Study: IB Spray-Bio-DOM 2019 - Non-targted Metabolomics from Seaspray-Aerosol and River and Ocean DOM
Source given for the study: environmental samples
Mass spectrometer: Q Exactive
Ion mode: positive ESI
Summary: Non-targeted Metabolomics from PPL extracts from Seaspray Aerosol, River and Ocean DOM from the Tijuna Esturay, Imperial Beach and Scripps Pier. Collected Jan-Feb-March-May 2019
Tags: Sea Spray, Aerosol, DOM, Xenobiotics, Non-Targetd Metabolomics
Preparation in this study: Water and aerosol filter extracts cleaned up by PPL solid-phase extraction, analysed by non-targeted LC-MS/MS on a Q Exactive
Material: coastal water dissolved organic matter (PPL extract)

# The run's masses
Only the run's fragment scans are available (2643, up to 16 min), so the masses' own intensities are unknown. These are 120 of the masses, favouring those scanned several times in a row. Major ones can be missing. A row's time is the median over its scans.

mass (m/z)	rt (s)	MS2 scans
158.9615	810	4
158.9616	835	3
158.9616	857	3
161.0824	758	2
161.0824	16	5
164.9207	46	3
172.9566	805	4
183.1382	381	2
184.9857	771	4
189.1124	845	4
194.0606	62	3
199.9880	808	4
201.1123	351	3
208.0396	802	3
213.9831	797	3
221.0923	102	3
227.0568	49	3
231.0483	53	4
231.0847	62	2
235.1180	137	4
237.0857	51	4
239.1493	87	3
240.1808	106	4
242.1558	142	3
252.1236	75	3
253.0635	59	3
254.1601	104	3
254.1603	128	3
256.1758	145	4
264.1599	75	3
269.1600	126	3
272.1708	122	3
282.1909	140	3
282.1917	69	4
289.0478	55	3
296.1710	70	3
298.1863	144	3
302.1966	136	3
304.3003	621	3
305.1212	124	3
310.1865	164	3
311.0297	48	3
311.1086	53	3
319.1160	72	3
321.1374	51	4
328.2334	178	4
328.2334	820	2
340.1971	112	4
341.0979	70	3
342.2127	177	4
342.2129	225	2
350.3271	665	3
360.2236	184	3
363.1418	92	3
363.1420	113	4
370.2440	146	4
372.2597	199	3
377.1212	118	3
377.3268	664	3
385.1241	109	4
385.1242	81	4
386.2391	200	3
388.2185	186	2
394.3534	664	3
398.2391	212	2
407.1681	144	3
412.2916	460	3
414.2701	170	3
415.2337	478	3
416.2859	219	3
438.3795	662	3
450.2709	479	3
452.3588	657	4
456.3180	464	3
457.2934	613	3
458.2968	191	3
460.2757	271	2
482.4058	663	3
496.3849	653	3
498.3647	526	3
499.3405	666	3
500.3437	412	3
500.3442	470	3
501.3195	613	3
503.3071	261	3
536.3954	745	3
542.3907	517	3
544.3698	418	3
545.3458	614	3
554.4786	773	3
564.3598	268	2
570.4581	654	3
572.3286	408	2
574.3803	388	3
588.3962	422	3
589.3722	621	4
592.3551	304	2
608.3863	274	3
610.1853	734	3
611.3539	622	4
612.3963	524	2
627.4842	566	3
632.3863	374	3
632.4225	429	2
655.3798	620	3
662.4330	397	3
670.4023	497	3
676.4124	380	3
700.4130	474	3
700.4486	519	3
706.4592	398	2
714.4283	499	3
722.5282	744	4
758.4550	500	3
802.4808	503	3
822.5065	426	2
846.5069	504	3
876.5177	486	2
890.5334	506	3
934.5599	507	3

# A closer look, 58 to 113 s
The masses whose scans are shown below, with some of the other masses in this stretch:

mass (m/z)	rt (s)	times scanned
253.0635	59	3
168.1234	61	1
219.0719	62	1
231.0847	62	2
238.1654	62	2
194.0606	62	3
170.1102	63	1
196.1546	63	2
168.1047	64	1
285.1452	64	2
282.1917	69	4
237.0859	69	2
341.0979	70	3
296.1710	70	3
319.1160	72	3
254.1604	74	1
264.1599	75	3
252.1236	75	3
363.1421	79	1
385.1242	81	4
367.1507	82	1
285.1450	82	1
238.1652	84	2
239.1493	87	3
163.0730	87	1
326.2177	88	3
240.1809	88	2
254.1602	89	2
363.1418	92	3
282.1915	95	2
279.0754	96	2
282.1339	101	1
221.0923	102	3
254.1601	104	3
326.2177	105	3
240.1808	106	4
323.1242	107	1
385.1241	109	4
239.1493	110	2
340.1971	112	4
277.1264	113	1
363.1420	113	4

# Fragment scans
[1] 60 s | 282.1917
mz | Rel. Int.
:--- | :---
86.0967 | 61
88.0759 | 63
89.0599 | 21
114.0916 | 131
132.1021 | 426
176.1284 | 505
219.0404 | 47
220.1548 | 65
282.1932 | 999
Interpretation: Likely formula C12H27NO6 ([M+H]+, ion C12H28NO6+).
Peaks: 282.1932 = C12H28NO6+ (precursor); 220.1548 = C10H22NO4+; 176.1284 = C8H18NO3+; 132.1021 = C6H14NO2+; 114.0916 = C6H12NO+; 89.0599 = C4H9O2+; 88.0759 = C4H10NO+; 86.0967 = C5H12N+

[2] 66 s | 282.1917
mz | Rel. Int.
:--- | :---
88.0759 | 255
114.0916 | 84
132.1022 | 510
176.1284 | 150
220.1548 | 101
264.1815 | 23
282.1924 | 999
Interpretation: Likely formula C12H27NO6 ([M+H]+, ion C12H28NO6+).
Ranked candidates for C12H27NO6 [M+H]+: 0.43 OCCOCCOCCOCCN(CCO)CCO; 0.10 OCCOCCNCCOCCOCCOCCO; 0.04 OCCNCCOCCOCCOCCOCCO; 0.03 2-[2-[bis[2-(2-hydroxyethoxy)ethyl]amino]ethoxy]ethanol, OCCOCCN(CCOCCO)CCOCCO; 0.40 something else
Peaks: 282.1924 = C12H28NO6+ (precursor); 264.1815 = C12H26NO5+; 220.1548 = C10H22NO4+; 176.1284 = C8H18NO3+; 132.1022 = C6H14NO2+; 114.0916 = C6H12NO+; 88.0759 = C4H10NO+

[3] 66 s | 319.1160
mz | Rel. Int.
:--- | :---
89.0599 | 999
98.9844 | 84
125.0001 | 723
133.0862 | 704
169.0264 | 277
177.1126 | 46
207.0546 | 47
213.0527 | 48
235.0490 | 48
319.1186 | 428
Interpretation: Likely formula C10H23O9P ([M+H]+, ion C10H24O9P+). Likely class: Organic phosphoric acids and derivatives.
Ranked candidates for C10H23O9P [M+H]+: 0.22 O=P(O)(O)OCCOCCOCCOCCOCCO (in silico); 0.78 something else
Peaks: 319.1186 = C10H24O9P+ (precursor); 213.0527 = C6H14O6P+; 169.0264 = C4H10O5P+; 125.0001 = C2H6O4P+; 98.9844 = H4O4P+; 89.0599 = C4H9O2+

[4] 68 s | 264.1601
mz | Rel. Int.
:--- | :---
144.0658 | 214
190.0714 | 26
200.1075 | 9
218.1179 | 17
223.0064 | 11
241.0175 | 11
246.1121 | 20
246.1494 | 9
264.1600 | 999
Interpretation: Composition C15H22NO3+; not identified further.
Peaks: 264.1600 = C15H22NO3+ (precursor); 246.1494 = C15H20NO2+; 218.1179 = C13H16NO2+; 200.1075 = C13H14NO+; 144.0658 = C6H10NO3+

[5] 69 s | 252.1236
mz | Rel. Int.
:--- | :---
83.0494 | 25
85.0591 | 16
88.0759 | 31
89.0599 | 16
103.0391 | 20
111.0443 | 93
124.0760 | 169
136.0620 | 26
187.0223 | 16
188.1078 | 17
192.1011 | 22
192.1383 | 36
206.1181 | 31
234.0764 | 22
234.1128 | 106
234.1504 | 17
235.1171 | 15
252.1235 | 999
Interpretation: Composition C13H18NO4+; not identified further.
Peaks: 252.1235 = C13H18NO4+ (precursor); 234.1128 = C13H16NO3+; 206.1181 = C12H16NO2+; 188.1078 = C12H14NO+; 124.0760 = C7H10NO+; 111.0443 = C6H7O2+; 103.0391 = C4H7O3+; 89.0599 = C4H9O2+; 88.0759 = C4H10NO+; 83.0494 = C5H7O+

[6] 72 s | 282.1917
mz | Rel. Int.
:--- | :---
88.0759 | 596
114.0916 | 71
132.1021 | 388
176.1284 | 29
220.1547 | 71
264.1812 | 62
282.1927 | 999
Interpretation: Likely formula C12H27NO6 ([M+H]+, ion C12H28NO6+).
Peaks: 282.1927 = C12H28NO6+ (precursor); 264.1812 = C12H26NO5+; 220.1547 = C10H22NO4+; 176.1284 = C8H18NO3+; 132.1021 = C6H14NO2+; 114.0916 = C6H12NO+; 88.0759 = C4H10NO+

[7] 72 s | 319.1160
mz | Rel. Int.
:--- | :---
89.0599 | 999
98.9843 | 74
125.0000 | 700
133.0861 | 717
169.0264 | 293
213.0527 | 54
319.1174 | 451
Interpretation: Likely formula C10H23O9P ([M+H]+, ion C10H24O9P+).
Ranked candidates for C10H23O9P [M+H]+: 0.22 O=P(O)(O)OCCOCCOCCOCCOCCO (in silico); 0.78 something else
Peaks: 319.1174 = C10H24O9P+ (precursor); 213.0527 = C6H14O6P+; 169.0264 = C4H10O5P+; 125.0000 = C2H6O4P+; 98.9843 = H4O4P+; 89.0599 = C4H9O2+

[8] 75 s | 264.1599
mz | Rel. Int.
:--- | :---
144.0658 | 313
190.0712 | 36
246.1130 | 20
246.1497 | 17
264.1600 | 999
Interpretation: Composition C15H22NO3+; not identified further.
Peaks: 264.1600 = C15H22NO3+ (precursor); 246.1497 = C15H20NO2+; 144.0658 = C6H10NO3+

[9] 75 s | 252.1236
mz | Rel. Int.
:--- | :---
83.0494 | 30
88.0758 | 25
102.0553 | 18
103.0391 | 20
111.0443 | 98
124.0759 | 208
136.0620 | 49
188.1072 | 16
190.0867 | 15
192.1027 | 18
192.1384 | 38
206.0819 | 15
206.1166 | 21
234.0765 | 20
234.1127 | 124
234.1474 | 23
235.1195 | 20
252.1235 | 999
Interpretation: Composition C13H18NO4+; not identified further.
Peaks: 252.1235 = C13H18NO4+ (precursor); 234.1127 = C13H16NO3+; 206.0819 = C11H12NO3+; 192.1027 = C11H14NO2+; 190.0867 = C11H12NO2+; 188.1072 = C12H14NO+; 124.0759 = C7H10NO+; 111.0443 = C6H7O2+; 103.0391 = C4H7O3+; 102.0553 = C4H8NO2+; 88.0758 = C4H10NO+; 83.0494 = C5H7O+

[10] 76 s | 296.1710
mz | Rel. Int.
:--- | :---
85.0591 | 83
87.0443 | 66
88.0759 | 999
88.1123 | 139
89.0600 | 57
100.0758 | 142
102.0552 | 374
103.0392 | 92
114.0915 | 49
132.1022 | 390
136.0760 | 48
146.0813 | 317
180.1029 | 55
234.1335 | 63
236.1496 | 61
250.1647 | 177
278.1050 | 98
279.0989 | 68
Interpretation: Likely formula C12H25NO7 ([M+H]+, ion C12H26NO7+).
Peaks: 250.1647 = C11H24NO5+; 236.1496 = C10H22NO5+; 234.1335 = C10H20NO5+; 180.1029 = C10H14NO2+; 146.0813 = C6H12NO3+; 136.0760 = C8H10NO+; 132.1022 = C6H14NO2+; 114.0915 = C6H12NO+; 103.0392 = C4H7O3+; 102.0552 = C4H8NO2+; 100.0758 = C5H10NO+; 89.0600 = C4H9O2+; 88.1123 = C5H14N+; 88.0759 = C4H10NO+; 87.0443 = C4H7O2+

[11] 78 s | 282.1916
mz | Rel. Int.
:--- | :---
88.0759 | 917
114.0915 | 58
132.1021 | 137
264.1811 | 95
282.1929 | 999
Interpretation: Likely formula C12H27NO6 ([M+H]+, ion C12H28NO6+).
Peaks: 282.1929 = C12H28NO6+ (precursor); 264.1811 = C12H26NO5+; 132.1021 = C6H14NO2+; 114.0915 = C6H12NO+; 88.0759 = C4H10NO+

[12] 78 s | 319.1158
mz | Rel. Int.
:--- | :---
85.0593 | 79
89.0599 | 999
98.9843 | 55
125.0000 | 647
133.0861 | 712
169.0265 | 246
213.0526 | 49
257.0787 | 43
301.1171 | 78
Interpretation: Likely formula C10H23O9P ([M+H]+, ion C10H24O9P+). Likely class: Organic phosphoric acids and derivatives.
Ranked candidates for C10H23O9P [M+H]+: 0.22 O=P(O)(O)OCCOCCOCCOCCOCCO (in silico); 0.78 something else
Peaks: 257.0787 = C8H18O7P+; 213.0526 = C6H14O6P+; 169.0265 = C4H10O5P+; 125.0000 = C2H6O4P+; 98.9843 = H4O4P+; 89.0599 = C4H9O2+

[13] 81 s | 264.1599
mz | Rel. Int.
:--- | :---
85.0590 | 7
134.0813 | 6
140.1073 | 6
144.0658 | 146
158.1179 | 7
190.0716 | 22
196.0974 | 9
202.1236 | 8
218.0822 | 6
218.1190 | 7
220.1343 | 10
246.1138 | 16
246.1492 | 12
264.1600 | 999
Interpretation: Composition C15H22NO3+; not identified further.
Peaks: 264.1600 = C15H22NO3+ (precursor); 246.1492 = C15H20NO2+; 220.1343 = C13H18NO2+; 218.1190 = C13H16NO2+; 202.1236 = C13H16NO+; 196.0974 = C10H14NO3+; 158.1179 = C8H16NO2+; 144.0658 = C6H10NO3+; 140.1073 = C8H14NO+; 134.0813 = C5H12NO3+

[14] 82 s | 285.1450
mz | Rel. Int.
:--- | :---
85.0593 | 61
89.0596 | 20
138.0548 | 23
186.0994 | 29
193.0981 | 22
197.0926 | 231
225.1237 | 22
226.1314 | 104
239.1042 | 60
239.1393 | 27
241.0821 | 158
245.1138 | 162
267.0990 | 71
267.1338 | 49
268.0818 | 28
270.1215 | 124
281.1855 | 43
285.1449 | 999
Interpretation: Likely formula C13H20N2O5 ([M+H]+, ion C13H21N2O5+). Likely class: Carboxylic acids and derivatives.
Ranked candidates for C13H20N2O5 [M+H]+: 0.48 Palythene, CC=CNC1=C(OC)C(=NCC(=O)O)CC(O)(CO)C1; 0.52 something else
Peaks: 285.1449 = C13H21N2O5+ (precursor); 270.1215 = C12H18N2O5+•; 267.1338 = C13H19N2O4+; 245.1138 = C10H17N2O5+; 241.0821 = C10H13N2O5+; 239.1393 = C12H19N2O3+; 226.1314 = C11H18N2O3+•; 225.1237 = C11H17N2O3+; 197.0926 = C9H13N2O3+; 193.0981 = C10H13N2O2+; 138.0548 = C7H8NO2+; 89.0596 = C4H9O2+

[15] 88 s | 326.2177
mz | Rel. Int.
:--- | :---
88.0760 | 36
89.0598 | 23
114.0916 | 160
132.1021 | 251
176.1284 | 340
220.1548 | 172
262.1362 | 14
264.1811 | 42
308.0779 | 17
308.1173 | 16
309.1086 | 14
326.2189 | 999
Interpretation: Likely formula C14H31NO7 ([M+H]+, ion C14H32NO7+).
Ranked candidates for C14H31NO7 [M+H]+: 0.41 OCCOCCOCCNCCOCCOCCOCCO; 0.21 OCCOCCOCCN(CCOCCO)CCOCCO; 0.12 2-[bis[2-[2-(2-hydroxyethoxy)ethoxy]ethyl]amino]ethanol, OCCOCCOCCN(CCO)CCOCCOCCO; 0.04 OCCOCCNCCOCCOCCOCCOCCO; 0.04 OCCOCCOCCOCCN(CCO)CCOCCO; 0.18 something else
Peaks: 326.2189 = C14H32NO7+ (precursor); 264.1811 = C12H26NO5+; 220.1548 = C10H22NO4+; 176.1284 = C8H18NO3+; 132.1021 = C6H14NO2+; 114.0916 = C6H12NO+; 89.0598 = C4H9O2+; 88.0760 = C4H10NO+

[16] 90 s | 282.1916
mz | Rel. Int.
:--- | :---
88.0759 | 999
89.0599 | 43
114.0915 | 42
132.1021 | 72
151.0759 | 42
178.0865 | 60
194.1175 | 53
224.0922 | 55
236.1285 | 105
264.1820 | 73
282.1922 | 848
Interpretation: Likely formula C12H27NO6 ([M+H]+, ion C12H28NO6+).
Peaks: 282.1922 = C12H28NO6+ (precursor); 264.1820 = C12H26NO5+; 194.1175 = C11H16NO2+; 151.0759 = C9H11O2+; 132.1021 = C6H14NO2+; 114.0915 = C6H12NO+; 89.0599 = C4H9O2+; 88.0759 = C4H10NO+

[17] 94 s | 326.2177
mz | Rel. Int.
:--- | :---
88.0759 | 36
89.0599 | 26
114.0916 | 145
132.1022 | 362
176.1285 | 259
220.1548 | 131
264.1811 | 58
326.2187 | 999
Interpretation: Likely formula C14H31NO7 ([M+H]+, ion C14H32NO7+).
Ranked candidates for C14H31NO7 [M+H]+: 0.41 OCCOCCOCCNCCOCCOCCOCCO; 0.21 OCCOCCOCCN(CCOCCO)CCOCCO; 0.12 2-[bis[2-[2-(2-hydroxyethoxy)ethoxy]ethyl]amino]ethanol, OCCOCCOCCN(CCO)CCOCCOCCO; 0.04 OCCOCCNCCOCCOCCOCCOCCO; 0.04 OCCOCCOCCOCCN(CCO)CCOCCO; 0.18 something else
Peaks: 326.2187 = C14H32NO7+ (precursor); 264.1811 = C12H26NO5+; 220.1548 = C10H22NO4+; 176.1285 = C8H18NO3+; 132.1022 = C6H14NO2+; 114.0916 = C6H12NO+; 89.0599 = C4H9O2+; 88.0759 = C4H10NO+

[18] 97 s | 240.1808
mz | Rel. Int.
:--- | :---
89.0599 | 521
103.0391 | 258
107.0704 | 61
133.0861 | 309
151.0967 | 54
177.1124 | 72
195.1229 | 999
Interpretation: Likely formula C10H22O5 ([M+NH4]+, ion C10H26NO5+). Likely class: Organooxygen compounds.
Ranked candidates for C10H22O5 [M+NH4]+: 0.43 3,6,9,12-Tetraoxatetradecan-1-ol, CCOCCOCCOCCOCCO; 0.57 something else
Peaks: 195.1229 = C8H19O5+; 151.0967 = C6H15O4+; 107.0704 = C4H11O3+; 103.0391 = C4H7O3+; 89.0599 = C4H9O2+

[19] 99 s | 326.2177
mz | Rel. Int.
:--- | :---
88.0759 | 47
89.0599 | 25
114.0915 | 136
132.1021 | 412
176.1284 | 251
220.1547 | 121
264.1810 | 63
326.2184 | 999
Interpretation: Likely formula C14H31NO7 ([M+H]+, ion C14H32NO7+).
Ranked candidates for C14H31NO7 [M+H]+: 0.41 OCCOCCOCCNCCOCCOCCOCCO; 0.21 OCCOCCOCCN(CCOCCO)CCOCCO; 0.12 2-[bis[2-[2-(2-hydroxyethoxy)ethoxy]ethyl]amino]ethanol, OCCOCCOCCN(CCO)CCOCCOCCO; 0.04 OCCOCCNCCOCCOCCOCCOCCO; 0.04 OCCOCCOCCOCCN(CCO)CCOCCO; 0.18 something else
Peaks: 326.2184 = C14H32NO7+ (precursor); 264.1810 = C12H26NO5+; 220.1547 = C10H22NO4+; 176.1284 = C8H18NO3+; 132.1021 = C6H14NO2+; 114.0915 = C6H12NO+; 89.0599 = C4H9O2+; 88.0759 = C4H10NO+

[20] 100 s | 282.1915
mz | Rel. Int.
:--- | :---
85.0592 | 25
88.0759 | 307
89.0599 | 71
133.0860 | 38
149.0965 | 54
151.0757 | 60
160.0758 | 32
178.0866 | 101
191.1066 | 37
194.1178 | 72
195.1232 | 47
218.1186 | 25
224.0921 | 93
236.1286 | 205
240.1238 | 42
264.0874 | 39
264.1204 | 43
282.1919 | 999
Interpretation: Likely formula C12H27NO6 ([M+H]+, ion C12H28NO6+).
Ranked candidates for C12H27NO6 [M+H]+: 0.22 NCCOCCOCCOCCOCCOCCO; 0.09 OCCNCCOCCOCCOCCOCCO; 0.69 something else
Peaks: 282.1919 = C12H28NO6+ (precursor); 195.1232 = C8H19O5+; 194.1178 = C11H16NO2+; 151.0757 = C9H11O2+; 149.0965 = C10H13O+; 89.0599 = C4H9O2+; 88.0759 = C4H10NO+

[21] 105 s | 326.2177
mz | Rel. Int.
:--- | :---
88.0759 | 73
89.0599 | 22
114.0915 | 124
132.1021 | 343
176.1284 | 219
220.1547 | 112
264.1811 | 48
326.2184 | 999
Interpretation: Composition C14H32NO7+; not identified further.
Peaks: 326.2184 = C14H32NO7+ (precursor); 264.1811 = C12H26NO5+; 220.1547 = C10H22NO4+; 176.1284 = C8H18NO3+; 132.1021 = C6H14NO2+; 114.0915 = C6H12NO+; 89.0599 = C4H9O2+; 88.0759 = C4H10NO+

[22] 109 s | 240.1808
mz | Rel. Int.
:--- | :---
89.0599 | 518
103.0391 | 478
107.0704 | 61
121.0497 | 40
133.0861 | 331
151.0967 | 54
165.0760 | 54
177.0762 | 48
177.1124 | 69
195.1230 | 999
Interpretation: Likely formula C10H22O5 ([M+NH4]+, ion C10H26NO5+). Likely class: Organooxygen compounds.
Ranked candidates for C10H22O5 [M+NH4]+: 0.43 3,6,9,12-Tetraoxatetradecan-1-ol, CCOCCOCCOCCOCCO; 0.57 something else
Peaks: 195.1230 = C8H19O5+; 151.0967 = C6H15O4+; 121.0497 = C4H9O4+; 107.0704 = C4H11O3+; 103.0391 = C4H7O3+; 89.0599 = C4H9O2+

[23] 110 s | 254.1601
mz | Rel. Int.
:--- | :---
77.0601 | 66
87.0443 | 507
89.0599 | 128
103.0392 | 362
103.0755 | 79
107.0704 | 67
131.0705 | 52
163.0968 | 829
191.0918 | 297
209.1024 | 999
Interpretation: Likely formula C10H20O6 ([M+NH4]+, ion C10H24NO6+).
Ranked candidates for C10H20O6 [M+NH4]+: 0.23 ethyl 2-[2-[2-(2-hydroxyethoxy)ethoxy]ethoxy]acetate, CCOC(=O)COCCOCCOCCO; 0.77 something else
Peaks: 209.1024 = C8H17O6+; 191.0918 = C8H15O5+; 163.0968 = C7H15O4+; 131.0705 = C6H11O3+; 107.0704 = C4H11O3+; 103.0755 = C5H11O2+; 103.0392 = C4H7O3+; 89.0599 = C4H9O2+; 87.0443 = C4H7O2+; 77.0601 = C3H9O2+

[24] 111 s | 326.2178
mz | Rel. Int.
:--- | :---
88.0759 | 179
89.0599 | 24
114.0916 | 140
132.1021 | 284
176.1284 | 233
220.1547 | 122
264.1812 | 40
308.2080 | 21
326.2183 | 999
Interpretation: Likely formula C14H31NO7 ([M+H]+, ion C14H32NO7+).
Peaks: 326.2183 = C14H32NO7+ (precursor); 308.2080 = C14H30NO6+; 264.1812 = C12H26NO5+; 220.1547 = C10H22NO4+; 176.1284 = C8H18NO3+; 132.1021 = C6H14NO2+; 114.0916 = C6H12NO+; 89.0599 = C4H9O2+; 88.0759 = C4H10NO+

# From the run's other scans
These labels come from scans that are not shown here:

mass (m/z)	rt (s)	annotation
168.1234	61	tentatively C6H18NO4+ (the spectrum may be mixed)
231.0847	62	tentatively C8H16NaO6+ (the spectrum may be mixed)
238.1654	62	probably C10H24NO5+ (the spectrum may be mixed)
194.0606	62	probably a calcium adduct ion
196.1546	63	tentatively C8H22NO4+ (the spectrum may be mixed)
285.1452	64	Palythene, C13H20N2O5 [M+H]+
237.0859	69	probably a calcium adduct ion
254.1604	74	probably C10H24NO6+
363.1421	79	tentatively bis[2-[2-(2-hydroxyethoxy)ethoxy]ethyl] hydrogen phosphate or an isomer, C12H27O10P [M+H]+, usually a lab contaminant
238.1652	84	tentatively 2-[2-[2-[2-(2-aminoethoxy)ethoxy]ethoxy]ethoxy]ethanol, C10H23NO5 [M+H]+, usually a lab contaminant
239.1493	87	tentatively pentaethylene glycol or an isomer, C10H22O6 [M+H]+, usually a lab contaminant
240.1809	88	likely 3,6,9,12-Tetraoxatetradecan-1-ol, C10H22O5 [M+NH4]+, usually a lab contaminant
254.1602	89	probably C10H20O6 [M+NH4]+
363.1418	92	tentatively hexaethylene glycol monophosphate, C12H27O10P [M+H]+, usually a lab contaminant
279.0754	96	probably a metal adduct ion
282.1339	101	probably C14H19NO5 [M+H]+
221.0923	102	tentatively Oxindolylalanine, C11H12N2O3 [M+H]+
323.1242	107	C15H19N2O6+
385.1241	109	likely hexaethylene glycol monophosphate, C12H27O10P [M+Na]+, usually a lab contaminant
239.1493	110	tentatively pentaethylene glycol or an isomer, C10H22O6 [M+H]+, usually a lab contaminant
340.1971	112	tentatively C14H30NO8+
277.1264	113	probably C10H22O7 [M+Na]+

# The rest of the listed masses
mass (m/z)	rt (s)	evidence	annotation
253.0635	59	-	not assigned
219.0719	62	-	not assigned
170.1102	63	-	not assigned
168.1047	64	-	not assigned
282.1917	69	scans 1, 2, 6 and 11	probably C12H27NO6 [M+H]+
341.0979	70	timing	probably [M+Na]+ of the molecule that gives 319.1160 (C10H23O9P)
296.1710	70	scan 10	probably C12H25NO7 [M+H]+
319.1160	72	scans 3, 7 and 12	probably C10H23O9P [M+H]+
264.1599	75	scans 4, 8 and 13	C15H22NO3+
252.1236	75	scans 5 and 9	C13H18NO4+
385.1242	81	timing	probably [M+Na]+ of the molecule that gives 363.1421 (C12H27O10P), usually a lab contaminant
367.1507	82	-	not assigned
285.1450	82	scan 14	probably C13H20N2O5 [M+H]+
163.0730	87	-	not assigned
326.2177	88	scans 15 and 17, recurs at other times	probably C14H31NO7 [M+H]+ (perhaps background, or a peak's tail)
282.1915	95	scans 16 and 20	probably C12H27NO6 [M+H]+
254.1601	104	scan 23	probably C10H20O6 [M+NH4]+
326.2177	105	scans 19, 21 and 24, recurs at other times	probably C14H31NO7 [M+H]+ (perhaps background, or a peak's tail)
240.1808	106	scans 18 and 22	probably C10H22O5 [M+NH4]+
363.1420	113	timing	probably [M+H]+ of the molecule that gives 385.1241 (likely hexaethylene glycol monophosphate), usually a lab contaminant

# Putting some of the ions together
- At 72 s, 2 masses probably come from one molecule, C10H23O9P: 319.1160 [M+H]+ and 341.0979 [M+Na]+.
- At 79 s, 2 masses probably come from one molecule, tentatively bis[2-[2-(2-hydroxyethoxy)ethoxy]ethyl] hydrogen phosphate or an isomer (C12H27O10P), usually a lab contaminant: 363.1421 [M+H]+ and 385.1242 [M+Na]+.
- At 109 s, 2 masses probably come from one molecule, likely hexaethylene glycol monophosphate (C12H27O10P), usually a lab contaminant: 385.1241 [M+Na]+ and 363.1420 [M+H]+.